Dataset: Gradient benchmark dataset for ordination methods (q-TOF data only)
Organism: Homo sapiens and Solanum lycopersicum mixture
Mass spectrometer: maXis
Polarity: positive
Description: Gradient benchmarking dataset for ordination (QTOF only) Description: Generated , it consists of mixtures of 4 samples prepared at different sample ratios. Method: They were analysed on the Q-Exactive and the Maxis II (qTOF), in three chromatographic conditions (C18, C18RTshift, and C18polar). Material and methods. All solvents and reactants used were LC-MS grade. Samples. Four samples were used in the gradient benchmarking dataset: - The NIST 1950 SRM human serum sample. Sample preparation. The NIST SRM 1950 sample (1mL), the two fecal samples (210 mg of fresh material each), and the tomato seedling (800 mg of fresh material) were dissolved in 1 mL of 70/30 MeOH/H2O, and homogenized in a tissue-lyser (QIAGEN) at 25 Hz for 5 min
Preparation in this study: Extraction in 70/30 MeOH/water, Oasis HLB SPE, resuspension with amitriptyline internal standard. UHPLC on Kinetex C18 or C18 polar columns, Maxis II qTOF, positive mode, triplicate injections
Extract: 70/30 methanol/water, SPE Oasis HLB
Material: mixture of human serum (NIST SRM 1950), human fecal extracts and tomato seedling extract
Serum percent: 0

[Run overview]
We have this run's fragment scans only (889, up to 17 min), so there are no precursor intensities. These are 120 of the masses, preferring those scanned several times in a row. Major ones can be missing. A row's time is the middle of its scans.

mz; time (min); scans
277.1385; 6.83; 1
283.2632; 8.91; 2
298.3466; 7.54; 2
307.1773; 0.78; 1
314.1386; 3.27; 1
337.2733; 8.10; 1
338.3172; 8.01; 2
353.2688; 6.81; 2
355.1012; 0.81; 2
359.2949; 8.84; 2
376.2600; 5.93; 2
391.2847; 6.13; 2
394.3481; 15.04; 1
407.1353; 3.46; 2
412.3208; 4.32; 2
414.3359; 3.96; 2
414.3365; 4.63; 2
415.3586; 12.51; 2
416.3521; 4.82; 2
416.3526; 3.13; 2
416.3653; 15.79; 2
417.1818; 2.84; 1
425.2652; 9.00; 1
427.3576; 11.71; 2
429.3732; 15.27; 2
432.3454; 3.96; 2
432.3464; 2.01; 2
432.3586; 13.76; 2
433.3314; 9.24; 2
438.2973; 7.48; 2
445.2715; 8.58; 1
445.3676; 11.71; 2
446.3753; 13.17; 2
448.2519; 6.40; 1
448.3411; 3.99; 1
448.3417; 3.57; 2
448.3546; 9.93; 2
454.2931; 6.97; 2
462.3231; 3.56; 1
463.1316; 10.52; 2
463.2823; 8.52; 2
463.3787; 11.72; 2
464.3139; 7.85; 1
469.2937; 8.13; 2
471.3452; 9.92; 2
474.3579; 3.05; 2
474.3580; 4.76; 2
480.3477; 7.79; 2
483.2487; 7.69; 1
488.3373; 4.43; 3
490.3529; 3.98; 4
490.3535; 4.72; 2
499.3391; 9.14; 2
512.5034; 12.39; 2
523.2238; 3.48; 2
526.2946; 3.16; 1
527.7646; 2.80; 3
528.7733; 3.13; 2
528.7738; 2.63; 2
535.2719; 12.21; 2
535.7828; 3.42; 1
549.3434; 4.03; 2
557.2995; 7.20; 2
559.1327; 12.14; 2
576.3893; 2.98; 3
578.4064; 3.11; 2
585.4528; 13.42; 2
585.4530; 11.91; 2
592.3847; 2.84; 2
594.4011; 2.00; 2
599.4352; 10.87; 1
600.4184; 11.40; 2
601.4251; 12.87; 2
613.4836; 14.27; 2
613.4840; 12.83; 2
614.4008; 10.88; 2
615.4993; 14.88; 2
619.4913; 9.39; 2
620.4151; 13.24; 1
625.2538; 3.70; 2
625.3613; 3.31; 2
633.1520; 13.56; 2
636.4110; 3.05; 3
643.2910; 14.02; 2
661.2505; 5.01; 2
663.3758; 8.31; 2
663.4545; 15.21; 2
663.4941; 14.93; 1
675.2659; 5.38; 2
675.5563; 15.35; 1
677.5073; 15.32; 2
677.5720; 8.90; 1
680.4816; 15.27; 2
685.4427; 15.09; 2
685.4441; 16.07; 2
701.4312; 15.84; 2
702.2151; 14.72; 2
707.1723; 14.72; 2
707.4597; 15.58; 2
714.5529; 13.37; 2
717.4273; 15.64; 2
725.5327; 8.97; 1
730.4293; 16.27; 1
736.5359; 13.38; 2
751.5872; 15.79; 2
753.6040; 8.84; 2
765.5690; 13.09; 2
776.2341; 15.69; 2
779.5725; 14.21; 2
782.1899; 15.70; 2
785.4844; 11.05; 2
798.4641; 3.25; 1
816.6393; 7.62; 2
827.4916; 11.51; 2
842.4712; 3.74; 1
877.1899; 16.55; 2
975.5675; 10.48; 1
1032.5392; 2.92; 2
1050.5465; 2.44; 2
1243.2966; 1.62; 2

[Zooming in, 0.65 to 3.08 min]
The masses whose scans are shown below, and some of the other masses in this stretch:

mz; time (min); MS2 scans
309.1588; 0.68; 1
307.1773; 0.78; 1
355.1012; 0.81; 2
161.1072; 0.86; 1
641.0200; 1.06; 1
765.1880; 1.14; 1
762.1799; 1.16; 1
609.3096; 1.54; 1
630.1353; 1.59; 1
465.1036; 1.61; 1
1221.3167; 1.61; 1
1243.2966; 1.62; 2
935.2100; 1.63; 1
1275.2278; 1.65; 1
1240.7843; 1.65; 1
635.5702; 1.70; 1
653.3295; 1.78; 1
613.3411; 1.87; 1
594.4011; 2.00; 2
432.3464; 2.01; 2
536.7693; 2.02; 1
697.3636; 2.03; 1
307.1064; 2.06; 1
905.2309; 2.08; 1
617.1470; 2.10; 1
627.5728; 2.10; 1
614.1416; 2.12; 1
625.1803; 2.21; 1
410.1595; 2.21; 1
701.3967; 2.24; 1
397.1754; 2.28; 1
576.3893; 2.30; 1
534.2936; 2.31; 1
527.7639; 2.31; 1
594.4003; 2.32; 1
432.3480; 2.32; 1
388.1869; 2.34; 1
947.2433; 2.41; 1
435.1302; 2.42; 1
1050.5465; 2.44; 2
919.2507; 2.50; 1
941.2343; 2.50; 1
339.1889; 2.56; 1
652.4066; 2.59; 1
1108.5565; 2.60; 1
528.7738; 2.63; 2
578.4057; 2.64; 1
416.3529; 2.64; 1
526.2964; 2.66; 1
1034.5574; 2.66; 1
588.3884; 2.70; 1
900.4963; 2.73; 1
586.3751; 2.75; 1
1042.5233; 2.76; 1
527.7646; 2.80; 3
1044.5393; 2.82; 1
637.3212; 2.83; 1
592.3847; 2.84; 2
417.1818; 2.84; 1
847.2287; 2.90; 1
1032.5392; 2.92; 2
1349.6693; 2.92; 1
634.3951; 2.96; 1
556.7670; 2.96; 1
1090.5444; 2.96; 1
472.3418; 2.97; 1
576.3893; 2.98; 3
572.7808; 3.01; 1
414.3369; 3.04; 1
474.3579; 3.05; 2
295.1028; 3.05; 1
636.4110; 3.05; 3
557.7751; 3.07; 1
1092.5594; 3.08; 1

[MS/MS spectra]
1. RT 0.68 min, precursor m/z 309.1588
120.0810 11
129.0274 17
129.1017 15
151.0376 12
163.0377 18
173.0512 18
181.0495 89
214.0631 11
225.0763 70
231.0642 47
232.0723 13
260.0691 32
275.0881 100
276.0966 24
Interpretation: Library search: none. No confident formula. Low-mass fragments fit 129.1017 C6H13N2O+, 120.0810 C8H10N+.

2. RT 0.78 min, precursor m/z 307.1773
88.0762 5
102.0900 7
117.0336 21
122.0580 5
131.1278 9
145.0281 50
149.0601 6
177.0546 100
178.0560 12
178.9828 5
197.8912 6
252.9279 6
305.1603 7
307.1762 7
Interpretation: Formula C15H22N4O3, ion [M+H]+. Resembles Feruloyl agmatine (COc1cc(C=CC(=O)NCCCCN=C(N)N)ccc1O) but not peak for peak; possibly an isomer. Belongs to Phenylpropanoids and polyketides > Cinnamic acids and derivatives.
Peak assignments: 307.1762: precursor | 177.0546: C10H9O3+ loss of C5H14N4 | 149.0601: C9H9O2+ loss of C6H14N4O | 145.0281: C9H5O2+ loss of C6H18N4O | 131.1278: C5H15N4+ loss of C10H8O3 | 117.0336: C8H5O+ loss of C7H18N4O2

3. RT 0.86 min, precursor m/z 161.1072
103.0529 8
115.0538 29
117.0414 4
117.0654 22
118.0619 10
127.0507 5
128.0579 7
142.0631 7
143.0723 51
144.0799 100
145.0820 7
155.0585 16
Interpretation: [M+H]+ of C10H12N2, probably Tryptamine, NCCc1c[nH]c2ccccc12. Likely class: Indoles and derivatives.
Peak assignments: 144.0799: C10H10N+ loss of NH3 | 143.0723: C10H9N+• | 115.0538: C9H7+ loss of CH6N2 | 103.0529: C8H7+ loss of C2H6N2
Structure candidates for C10H12N2 [M+H]+, most likely first: Tryptamine, NCCc1c[nH]c2ccccc12: 0.82 | none of these: 0.18

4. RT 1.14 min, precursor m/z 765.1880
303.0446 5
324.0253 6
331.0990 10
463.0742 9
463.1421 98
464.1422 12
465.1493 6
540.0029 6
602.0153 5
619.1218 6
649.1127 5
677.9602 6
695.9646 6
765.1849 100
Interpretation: [M+Na]+ of C32H38O20; probably quercetin 3-(2G-xylosylrutinoside), CC1OC(OCC2OC(Oc3c(-c4ccc(O)c(O)c4)oc4cc(O)cc(O)c4c3=O)C(OC3OCC(O)C(O)C3O)C(O)C2O)C(O)C(O)C1O or a near isomer. Likely class: Flavonoids. This scan alone may not settle the call.
Peak assignments: 765.1849: precursor | 464.1422: C24H25NaO8+• | 331.0990: C12H20NaO9+
Structure candidates for C32H38O20 [M+Na]+, most likely first: quercetin 3-(2G-xylosylrutinoside), CC1OC(OCC2OC(Oc3c(-c4ccc(O)c(O)c4)oc4cc(O)cc(O)c4c3=O)C(OC3OCC(O)C(O)C3O)C(O)C2O)C(O)C(O)C1O: 0.05 | CC1OC(OCC2OC(Oc3c(-c4ccc(O)c(O)c4)oc4cc(O)cc(O)c4c3=O)C(OC3OCC(O)(CO)C3O)C(O)C2O)C(O)C(O)C1O: 0.04 | Helicianeoide B, CC1OC(Oc2c(-c3ccc(O)c(O)c3)oc3cc(O)cc(O)c3c2=O)C(OC2OC(COC3OCC(O)C(O)C3O)C(O)C(O)C2O)C(O)C1O: 0.03 | none of these: 0.88

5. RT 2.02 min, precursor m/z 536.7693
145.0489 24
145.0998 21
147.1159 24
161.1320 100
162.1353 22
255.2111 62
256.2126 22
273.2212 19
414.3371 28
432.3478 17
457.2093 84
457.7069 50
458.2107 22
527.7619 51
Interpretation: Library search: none. No confident formula. Low-mass fragments fit 161.1320 C12H17+, 147.1159 C11H15+.

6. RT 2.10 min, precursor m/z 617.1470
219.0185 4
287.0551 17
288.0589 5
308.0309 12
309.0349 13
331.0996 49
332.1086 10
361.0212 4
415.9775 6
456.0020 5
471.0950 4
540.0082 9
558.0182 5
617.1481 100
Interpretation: [M+Na]+ of C27H30O15; probably kaempferol-3-O-rutinoside, CC1OC(OCC2OC(Oc3c(-c4ccc(O)cc4)oc4cc(O)cc(O)c4c3=O)C(O)C(O)C2O)C(O)C(O)C1O or a near isomer. Likely class: Flavonoids.
Peak assignments: 617.1481: precursor | 332.1086: C14H20O9+• | 331.0996: C12H20NaO9+ | 309.0349: C15H10NaO6+ | 287.0551: C15H11O6+

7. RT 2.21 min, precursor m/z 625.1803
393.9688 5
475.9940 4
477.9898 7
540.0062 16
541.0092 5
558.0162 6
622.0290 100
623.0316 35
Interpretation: The ion is C28H33O16+. Much of the strong signal is not assigned to this ion.

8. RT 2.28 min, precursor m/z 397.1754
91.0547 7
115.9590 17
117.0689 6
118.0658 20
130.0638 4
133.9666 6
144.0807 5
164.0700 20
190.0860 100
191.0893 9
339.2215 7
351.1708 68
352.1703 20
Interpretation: [M+H]+ of C22H24N2O5; a weak lead is Benazeprilat, O=C(O)CN1C(=O)C(NC(CCc2ccccc2)C(=O)O)CCc2ccccc21 or something close to it. This scan alone may not settle the call.
Peak assignments: 351.1708: C21H23N2O3+ loss of CH2O2 | 190.0860: C11H12NO2+ | 164.0700: C9H10NO2+ | 144.0807: C10H10N+ | 130.0638: C9H8N+ | 117.0689: C9H9+ | 91.0547: C7H7+

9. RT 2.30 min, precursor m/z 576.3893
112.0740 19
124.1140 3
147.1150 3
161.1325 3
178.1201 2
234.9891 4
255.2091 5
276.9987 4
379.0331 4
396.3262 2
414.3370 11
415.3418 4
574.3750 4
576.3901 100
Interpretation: The ion is C33H54NO7+. This scan alone may not settle the call.

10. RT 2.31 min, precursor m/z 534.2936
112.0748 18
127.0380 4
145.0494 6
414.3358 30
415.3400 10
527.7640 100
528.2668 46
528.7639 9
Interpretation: Tentative composition C25H44NO11+. Much of the strong signal is not assigned to this ion.

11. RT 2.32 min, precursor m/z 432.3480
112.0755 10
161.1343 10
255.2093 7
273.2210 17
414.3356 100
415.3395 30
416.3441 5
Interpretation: [M+H]+ of C27H45NO3; a weak lead is CC1CNC2C(C)C3C(CC4C5CCC6CC(O)CCC6(C)C5CCC43C)OC2(O)C1 or something close to it. Likely class: Steroids and steroid derivatives.
Peak assignments: 414.3356: C27H44NO2+ loss of H2O | 273.2210: C19H29O+ loss of C8H17NO2 | 255.2093: C19H27+ loss of C8H19NO3 | 112.0755: C6H10NO+
Structure candidates for C27H45NO3 [M+H]+, most likely first: CC1CNC2C(C)C3C(CC4C5CCC6CC(O)CCC6(C)C5CCC43C)OC2(O)C1: 0.19 | CC1CNC2(CC1O)OC1CC3C4CCC5CC(O)CCC5(C)C4CCC3(C)C1C2C: 0.06 | Peimine, CC1CCC2N(C1)CC1C3CC4C(CC(O)C5CC(O)CCC54C)C3CCC1C2(C)O: 0.03 | none of these: 0.72

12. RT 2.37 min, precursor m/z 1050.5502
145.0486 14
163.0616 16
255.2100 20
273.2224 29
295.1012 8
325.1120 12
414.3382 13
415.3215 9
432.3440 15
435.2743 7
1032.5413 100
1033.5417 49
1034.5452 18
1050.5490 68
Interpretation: C50H84NO22+; most likely C50H83NO22 as [M+H]+. No structure assigned.

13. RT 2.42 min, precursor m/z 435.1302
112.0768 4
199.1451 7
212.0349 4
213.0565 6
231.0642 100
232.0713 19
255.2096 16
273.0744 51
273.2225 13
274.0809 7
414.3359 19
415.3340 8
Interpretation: Tentative composition C25H20N2NaO4+. This ion alone may not settle the call.
Peak assignments: 273.0744: C16H12NNaO2+• | 232.0713: C13H12O4+• | 231.0642: C13H11O4+

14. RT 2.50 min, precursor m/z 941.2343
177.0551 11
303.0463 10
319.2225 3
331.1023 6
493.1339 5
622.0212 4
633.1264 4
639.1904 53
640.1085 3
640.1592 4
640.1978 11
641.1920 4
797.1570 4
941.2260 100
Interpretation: C42H46NaO23+; most likely C42H46O23 as [M+Na]+. No structure assigned.
Peak assignments: 941.2260: precursor | 797.1570: C37H33O20+ | 641.1920: C25H37O19+ | 331.1023: C14H19O9+ | 319.2225: C18H32NaO3+ | 303.0463: C13H12NaO7+
Structure candidates for C42H46O23 [M+Na]+, most likely first: COc1cc(C=CC(=O)OCC2(O)COC(OC3C(Oc4c(-c5ccc(O)c(O)c5)oc5cc(O)cc(O)c5c4=O)OC(COC4OC(C)C(O)C(O)C4O)C(O)C3O)C2O)ccc1O: 0.09 | CC1OC(OCC2OC(Oc3c(-c4ccc(O)c(O)c4)oc4cc(O)cc(O)c4c3=O)C(OC3OC(COC(=O)C=Cc4ccc(O)cc4)C(O)C(O)C3O)C(O)C2O)C(O)C(O)C1O: 0.04 | none of these: 0.87

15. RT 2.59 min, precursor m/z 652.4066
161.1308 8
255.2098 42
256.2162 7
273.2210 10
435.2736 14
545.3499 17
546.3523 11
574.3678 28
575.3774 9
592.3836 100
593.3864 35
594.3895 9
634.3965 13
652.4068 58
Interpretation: C35H58NO10+; most likely C35H57NO10 as [M+H]+. No structure assigned.
Peak assignments: 652.4068: precursor | 592.3836: C33H54NO8+ loss of C2H4O2 | 575.3774: C30H55O10+ loss of C5H3N | 574.3678: C30H54O10+• | 546.3523: C32H50O7+• | 435.2736: C25H39O6+ | 273.2210: C19H29O+ | 255.2098: C19H27+
Structure candidates for C35H57NO10 [M+H]+, most likely first: CC(=O)OC1CC(CO)CNC12OC1CC3C4CCC5CC(OC6OC(CO)C(O)C(O)C6O)CCC5(C)C4CCC3(C)C1C2C (in silico): 0.21 | none of these: 0.79

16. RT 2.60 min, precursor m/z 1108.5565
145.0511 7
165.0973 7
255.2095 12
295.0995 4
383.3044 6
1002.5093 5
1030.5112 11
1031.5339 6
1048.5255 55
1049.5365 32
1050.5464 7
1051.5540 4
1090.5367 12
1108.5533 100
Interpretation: Tentative composition C52H86NO24+. This ion alone may not settle the call.
Peak assignments: 1108.5533: precursor | 1090.5367: C52H84NO23+ loss of H2O | 1050.5464: C50H84NO22+ loss of C2H2O2 | 1049.5365: C50H83NO22+• | 1048.5255: C50H82NO22+ loss of C2H4O2 | 1030.5112: C47H82O24+• | 1002.5093: C45H80NO23+ loss of C7H6O | 255.2095: C19H27+ | 145.0511: C9H7NO+•

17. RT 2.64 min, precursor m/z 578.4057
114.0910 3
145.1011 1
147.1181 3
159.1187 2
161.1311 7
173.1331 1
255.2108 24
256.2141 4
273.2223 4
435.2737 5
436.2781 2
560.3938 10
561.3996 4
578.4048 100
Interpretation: [M+H]+ of C33H55NO7; probably CC1CCC2(NC1)OC1CC3C4CCC5CC(OC6OC(CO)C(O)C(O)C6O)CCC5(C)C4CCC3(C)C1C2C or a near isomer. Likely class: Steroids and steroid derivatives.
Peak assignments: 578.4048: precursor | 560.3938: C33H54NO6+ loss of H2O | 435.2737: C25H39O6+ loss of C8H17NO | 255.2108: C19H27+ | 161.1311: C12H17+ | 145.1011: C11H13+ | 114.0910: C6H12NO+

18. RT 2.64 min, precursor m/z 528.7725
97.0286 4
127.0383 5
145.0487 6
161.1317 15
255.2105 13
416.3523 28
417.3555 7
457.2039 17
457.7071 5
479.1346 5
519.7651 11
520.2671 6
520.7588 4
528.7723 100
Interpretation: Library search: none. No confident formula. Low-mass fragments fit 161.1317 C12H17+, 97.0286 C5H5O2+.

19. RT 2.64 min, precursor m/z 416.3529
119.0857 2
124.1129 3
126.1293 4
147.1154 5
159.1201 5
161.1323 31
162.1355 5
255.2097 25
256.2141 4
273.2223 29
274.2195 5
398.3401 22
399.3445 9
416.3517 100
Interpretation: [M+H]+ of C27H45NO2; a weak lead is Tomatidine, CC1CCC2(NC1)OC1CC3C4CCC5CC(O)CCC5(C)C4CCC3(C)C1C2C or something close to it. Likely class: Steroids and steroid derivatives. This scan alone may not settle the call.
Peak assignments: 416.3517: precursor | 398.3401: C27H44NO+ loss of H2O | 255.2097: C19H27+ loss of C8H19NO2 | 161.1323: C12H17+ | 147.1154: C11H15+ | 119.0857: C9H11+
Structure candidates for C27H45NO2 [M+H]+, most likely first: Tomatidine, CC1CCC2(NC1)OC1CC3C4CCC5CC(O)CCC5(C)C4CCC3(C)C1C2C: 0.30 | CC1=C(CCC(C)CN)OC2CC3C4CCC5CC(O)CCC5(C)C4CCC3(C)C12: 0.03 | none of these: 0.67

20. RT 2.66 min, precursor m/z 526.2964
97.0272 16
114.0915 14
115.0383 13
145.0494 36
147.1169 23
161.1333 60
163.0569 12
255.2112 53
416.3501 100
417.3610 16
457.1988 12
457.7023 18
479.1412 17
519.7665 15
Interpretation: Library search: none. No confident formula. Low-mass fragments fit 147.1169 C11H15+, 115.0383 C5H7O3+, 114.0915 C6H12NO+.

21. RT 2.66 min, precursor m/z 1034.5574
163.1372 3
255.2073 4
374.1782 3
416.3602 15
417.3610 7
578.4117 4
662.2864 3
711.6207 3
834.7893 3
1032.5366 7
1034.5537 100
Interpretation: The ion is C50H84NO21+. This scan alone may not settle the call.

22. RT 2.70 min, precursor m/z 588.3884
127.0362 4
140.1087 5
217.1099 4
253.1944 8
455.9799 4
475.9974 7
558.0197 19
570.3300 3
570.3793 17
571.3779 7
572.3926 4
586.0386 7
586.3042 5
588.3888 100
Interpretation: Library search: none. No confident formula.

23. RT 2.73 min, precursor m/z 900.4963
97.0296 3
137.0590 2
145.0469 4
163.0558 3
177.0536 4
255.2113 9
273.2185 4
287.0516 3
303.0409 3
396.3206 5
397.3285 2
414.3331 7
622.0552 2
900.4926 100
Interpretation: Tentative composition C45H74NO17+.

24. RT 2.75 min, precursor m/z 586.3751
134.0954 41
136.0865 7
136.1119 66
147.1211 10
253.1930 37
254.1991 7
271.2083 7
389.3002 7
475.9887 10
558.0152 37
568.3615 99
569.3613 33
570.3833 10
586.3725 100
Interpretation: C34H52NO7+; most likely C34H51NO7 as [M+H]+. No structure assigned.
Peak assignments: 586.3725: precursor | 568.3615: C34H50NO6+ loss of H2O | 136.1119: C9H14N+ | 134.0954: C9H12N+

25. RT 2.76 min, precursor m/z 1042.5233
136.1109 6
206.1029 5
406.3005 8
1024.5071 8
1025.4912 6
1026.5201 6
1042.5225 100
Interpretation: Tentative composition C51H73N9NaO13+.
Peak assignments: 1042.5225: precursor | 1025.4912: C51H70N8NaO13+ loss of NH3 | 1024.5071: C51H71N9NaO12+ loss of H2O | 206.1029: C9H12N5O+ | 136.1109: C9H14N+
Structure candidates for C51H73N9O13 [M+Na]+, most likely first: Cyanopeptolin CP1020, CCCCCC(=O)NC(CC(=O)O)C(=O)NC1C(=O)NC(CCCCC(=N)N)C(=O)NC2CCC(O)N(C2=O)C(Cc2ccccc2)C(=O)N(C)C(CCc2ccc(O)cc2)C(=O)NC(C(C)C)C(=O)OC1C: 0.13 | none of these: 0.87

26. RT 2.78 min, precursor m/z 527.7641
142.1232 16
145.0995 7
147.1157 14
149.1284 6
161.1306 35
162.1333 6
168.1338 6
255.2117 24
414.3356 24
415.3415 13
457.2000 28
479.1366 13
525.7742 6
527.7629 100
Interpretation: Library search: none. No confident formula. Low-mass fragments fit 149.1284 C6H17N2O2+, 147.1157 C11H15+.

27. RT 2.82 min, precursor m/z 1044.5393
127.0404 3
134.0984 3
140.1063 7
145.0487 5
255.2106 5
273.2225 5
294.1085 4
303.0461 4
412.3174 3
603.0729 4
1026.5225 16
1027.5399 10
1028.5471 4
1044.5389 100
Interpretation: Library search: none. No confident formula. Precursor loses H2O to 1026.5225.

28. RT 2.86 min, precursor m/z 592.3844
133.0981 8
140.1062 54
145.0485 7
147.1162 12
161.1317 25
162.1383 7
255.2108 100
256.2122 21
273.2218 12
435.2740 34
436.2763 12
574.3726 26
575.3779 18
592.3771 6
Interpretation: C33H54NO8+; most likely C33H53NO8 as [M+H]+. No structure assigned. Likely class: Steroids and steroid derivatives.
Peak assignments: 592.3771: precursor | 575.3779: C33H53NO7+• | 574.3726: C33H52NO7+ loss of H2O | 435.2740: C25H39O6+ loss of C8H15NO2 | 255.2108: C19H27+ | 161.1317: C12H17+ | 147.1162: C11H15+ | 145.0485: C6H9O4+ | 140.1062: C8H14NO+
Structure candidates for C33H53NO8 [M+H]+, most likely first: CC1CNC2(OC3CC4C5CCC6CC(OC7OC(CO)C(O)C(O)C7O)CCC6(C)C5CCC4(C)C3C2C)C(=O)C1 (in silico): 0.11 | CC1CN=C(C(C)C2CCC3C4CC(O)C5CC(OC6OC(CO)C(O)C(O)C6O)CCC5(C)C4CCC23C)CC1=O (in silico): 0.04 | none of these: 0.85

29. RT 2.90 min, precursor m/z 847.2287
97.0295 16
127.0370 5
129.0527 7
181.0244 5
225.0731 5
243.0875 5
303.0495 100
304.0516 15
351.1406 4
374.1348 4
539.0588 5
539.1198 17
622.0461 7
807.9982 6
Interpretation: Tentative composition C39H43O21+. This scan alone may not settle the call.
Peak assignments: 303.0495: C15H11O7+
Structure candidates for C39H42O21 [M+H]+, most likely first: CC1OC(OCC2OC(Oc3c(-c4ccc(O)c(O)c4)oc4cc(O)cc(O)c4c3=O)C(OC3OCC(O)(COC(=O)c4ccccc4)C3O)C(O)C2O)C(O)C(O)C1O: 0.14 | none of these: 0.86

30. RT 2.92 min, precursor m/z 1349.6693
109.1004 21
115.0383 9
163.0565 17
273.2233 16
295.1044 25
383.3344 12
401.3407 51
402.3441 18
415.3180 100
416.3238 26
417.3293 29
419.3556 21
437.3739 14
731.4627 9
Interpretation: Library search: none. No confident formula. Low-mass fragments fit 115.0383 C5H7O3+, 109.1004 C8H13+.

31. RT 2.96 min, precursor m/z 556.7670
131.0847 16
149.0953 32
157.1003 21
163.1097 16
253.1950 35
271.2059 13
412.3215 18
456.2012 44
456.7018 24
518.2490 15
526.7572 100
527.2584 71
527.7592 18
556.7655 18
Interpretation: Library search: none. No confident formula. Low-mass fragments fit 157.1003 C12H13+, 131.0847 C10H11+.

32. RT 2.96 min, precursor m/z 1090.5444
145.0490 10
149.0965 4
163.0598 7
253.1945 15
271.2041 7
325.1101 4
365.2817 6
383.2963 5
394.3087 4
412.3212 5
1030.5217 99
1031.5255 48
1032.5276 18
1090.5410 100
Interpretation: C52H84NO23+; most likely C52H83NO23 as [M+H]+. No structure assigned.
Peak assignments: 1090.5410: precursor | 1030.5217: C50H80NO21+ loss of C2H4O2 | 412.3212: C27H42NO2+ | 394.3087: C27H40NO+ | 365.2817: C26H37O+ | 271.2041: C19H27O+ | 253.1945: C19H25+ | 163.0598: C6H11O5+ | 149.0965: C10H13O+ | 145.0490: C6H9O4+
Structure candidates for C52H83NO23 [M+H]+, most likely first: CC(=O)OC1CC(C)CNC12OC1CC3C4CC=C5CC(OC6OC(CO)C(OC7OC(CO)C(O)C(OC8OCC(O)C(O)C8O)C7OC7OC(CO)C(O)C(O)C7O)C(O)C6O)CCC5(C)C4CCC3(C)C1C2C (in silico): 0.20 | none of these: 0.80

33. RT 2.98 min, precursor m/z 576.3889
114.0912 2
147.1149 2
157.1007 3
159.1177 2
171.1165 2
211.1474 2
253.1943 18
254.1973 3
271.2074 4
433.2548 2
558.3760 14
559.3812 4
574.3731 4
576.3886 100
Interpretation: [M+H]+ of C33H53NO7; a weak lead is 3beta-{O-glucopyranosyloxy}-22alphaN-spirosol-5-ene, CC1CCC2(NC1)OC1CC3C4CC=C5CC(OC6OC(CO)C(O)C(O)C6O)CCC5(C)C4CCC3(C)C1C2C or something close to it. Likely class: Steroids and steroid derivatives.
Peak assignments: 576.3886: precursor | 558.3760: C33H52NO6+ loss of H2O | 253.1943: C19H25+ | 211.1474: C16H19+ | 171.1165: C13H15+ | 157.1007: C12H13+ | 114.0912: C6H12NO+

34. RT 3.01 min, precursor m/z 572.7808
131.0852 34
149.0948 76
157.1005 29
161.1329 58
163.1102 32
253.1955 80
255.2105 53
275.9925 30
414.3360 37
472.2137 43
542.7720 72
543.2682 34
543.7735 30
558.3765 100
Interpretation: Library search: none. No confident formula. Low-mass fragments fit 157.1005 C12H13+, 131.0852 C10H11+.

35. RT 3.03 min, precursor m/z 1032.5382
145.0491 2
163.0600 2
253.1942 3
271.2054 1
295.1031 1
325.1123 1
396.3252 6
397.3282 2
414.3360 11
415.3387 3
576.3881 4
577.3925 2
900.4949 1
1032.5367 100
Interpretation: C50H82NO21+; most likely C50H81NO21 as [M+H]+. No structure assigned. Likely class: Steroids and steroid derivatives.
Peak assignments: 1032.5367: precursor | 900.4949: C45H74NO17+ loss of C5H8O4 | 576.3881: C33H54NO7+ | 414.3360: C27H44NO2+ | 396.3252: C27H42NO+ | 325.1123: C12H21O10+ | 271.2054: C19H27O+ | 253.1942: C19H25+ | 163.0600: C6H11O5+ | 145.0491: C6H9O4+
Structure candidates for C50H81NO21 [M+H]+, most likely first: Dehydrotomatine, CC1CCC2(NC1)OC1CC3C4CC=C5CC(OC6OC(CO)C(OC7OC(CO)C(O)C(OC8OCC(O)C(O)C8O)C7OC7OC(CO)C(O)C(O)C7O)C(O)C6O)CCC5(C)C4CCC3(C)C1C2C: 0.29 | CC1CCC2(C)C(=NC1)OC1CC3C4CCC5CC(OC6OC(CO)C(OC7OC(CO)C(O)C(OC8OCC(O)C(O)C8O)C7OC7OC(CO)C(O)C(O)C7O)C(O)C6O)CCC5(C)C4CCC3(C)C12: 0.09 | CC1CC(O)C2C(C)C3C(CC4C5CC=C6CC(OC7OC(CO)C(OC8OC(CO)C(O)C(OC9OCC(O)C(O)C9O)C8OC8OC(CO)C(O)C(O)C8O)C(O)C7O)CCC6(C)C5CCC43C)N2C1: 0.06 | none of these: 0.56

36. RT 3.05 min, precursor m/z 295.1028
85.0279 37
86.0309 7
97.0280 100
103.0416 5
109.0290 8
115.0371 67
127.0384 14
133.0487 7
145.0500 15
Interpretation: The ion is C11H19O9+. This scan alone may not settle the call.
Peak assignments: 145.0500: C6H9O4+ loss of C5H10O5 | 133.0487: C5H9O4+ loss of C6H10O5 | 127.0384: C6H7O3+ loss of C5H12O6 | 109.0290: C6H5O2+ | 97.0280: C5H5O2+ loss of C6H14O7 | 85.0279: C4H5O2+

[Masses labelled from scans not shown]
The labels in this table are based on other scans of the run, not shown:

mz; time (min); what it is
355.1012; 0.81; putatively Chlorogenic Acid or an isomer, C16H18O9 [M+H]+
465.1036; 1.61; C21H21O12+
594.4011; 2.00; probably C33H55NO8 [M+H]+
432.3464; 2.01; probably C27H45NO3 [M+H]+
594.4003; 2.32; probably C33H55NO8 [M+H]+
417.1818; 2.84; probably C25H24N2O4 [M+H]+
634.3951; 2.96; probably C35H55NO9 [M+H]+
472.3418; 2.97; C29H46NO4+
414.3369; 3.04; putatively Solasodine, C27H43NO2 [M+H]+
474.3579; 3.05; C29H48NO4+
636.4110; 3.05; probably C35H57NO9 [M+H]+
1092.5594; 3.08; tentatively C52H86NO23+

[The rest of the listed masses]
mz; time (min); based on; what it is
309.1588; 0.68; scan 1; unknown
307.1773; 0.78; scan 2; tentatively Feruloyl agmatine or an isomer, C15H22N4O3 [M+H]+
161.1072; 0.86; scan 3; likely Tryptamine, C10H12N2 [M+H]+
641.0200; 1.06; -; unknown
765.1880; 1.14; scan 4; likely quercetin 3-(2G-xylosylrutinoside) or an isomer, C32H38O20 [M+Na]+
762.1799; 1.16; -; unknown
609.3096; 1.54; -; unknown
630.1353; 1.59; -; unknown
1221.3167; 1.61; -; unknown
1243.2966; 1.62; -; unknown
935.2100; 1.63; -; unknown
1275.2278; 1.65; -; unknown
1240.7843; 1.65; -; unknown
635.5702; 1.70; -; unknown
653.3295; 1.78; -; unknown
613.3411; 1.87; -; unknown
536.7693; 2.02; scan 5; unknown
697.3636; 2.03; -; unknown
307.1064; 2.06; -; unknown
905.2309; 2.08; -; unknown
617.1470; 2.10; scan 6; likely kaempferol-3-O-rutinoside or an isomer, C27H30O15 [M+Na]+
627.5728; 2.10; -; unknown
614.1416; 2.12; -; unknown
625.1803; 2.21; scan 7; probably C28H33O16+ (the spectrum may be mixed)
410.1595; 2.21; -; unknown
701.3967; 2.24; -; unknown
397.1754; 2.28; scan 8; tentatively Benazeprilat or an isomer, C22H24N2O5 [M+H]+
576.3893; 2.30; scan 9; probably C33H54NO7+
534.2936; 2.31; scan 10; tentatively C25H44NO11+ (the spectrum may be mixed)
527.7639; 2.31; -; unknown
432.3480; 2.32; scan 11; tentatively CC1CNC2C(C)C3C(CC4C5CCC6CC(O)CCC6(C)C5CCC43C)OC2(O)C1 or an isomer, C27H45NO3 [M+H]+
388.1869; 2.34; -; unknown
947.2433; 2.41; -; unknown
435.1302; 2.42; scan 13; tentatively C25H20N2NaO4+
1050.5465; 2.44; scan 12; probably C50H83NO22 [M+H]+
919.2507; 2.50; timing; probably [M+H]+ of the molecule that gives 941.2343 (C42H46O23)
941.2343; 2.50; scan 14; probably C42H46O23 [M+Na]+
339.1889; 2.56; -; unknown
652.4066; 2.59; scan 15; probably C35H57NO10 [M+H]+
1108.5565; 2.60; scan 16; tentatively C52H86NO24+
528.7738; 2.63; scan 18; unknown
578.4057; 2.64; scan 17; likely CC1CCC2(NC1)OC1CC3C4CCC5CC(OC6OC(CO)C(O)C(O)C6O)CCC5(C)C4CCC3(C)C1C2C or an isomer, C33H55NO7 [M+H]+
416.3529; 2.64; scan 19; tentatively Tomatidine or an isomer, C27H45NO2 [M+H]+
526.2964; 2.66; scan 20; unknown
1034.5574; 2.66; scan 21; probably C50H84NO21+
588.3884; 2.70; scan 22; unknown
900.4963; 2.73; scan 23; tentatively C45H74NO17+
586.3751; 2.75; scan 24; probably C34H51NO7 [M+H]+
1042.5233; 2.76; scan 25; tentatively C51H73N9NaO13+
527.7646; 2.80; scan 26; unknown
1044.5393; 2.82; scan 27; unknown
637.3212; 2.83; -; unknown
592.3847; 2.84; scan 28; probably C33H53NO8 [M+H]+
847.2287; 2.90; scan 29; tentatively C39H43O21+
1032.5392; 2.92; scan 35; probably C50H81NO21 [M+H]+
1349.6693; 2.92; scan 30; unknown
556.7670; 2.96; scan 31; unknown
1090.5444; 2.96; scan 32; probably C52H83NO23 [M+H]+
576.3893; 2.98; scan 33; tentatively 3beta-{O-glucopyranosyloxy}-22alphaN-spirosol-5-ene or an isomer, C33H53NO7 [M+H]+
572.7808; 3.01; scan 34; unknown
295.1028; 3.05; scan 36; probably C11H19O9+
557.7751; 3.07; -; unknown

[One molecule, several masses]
- At 2.50 min, 2 masses probably come from one molecule, C42H46O23: 941.2343 [M+Na]+ and 919.2507 [M+H]+.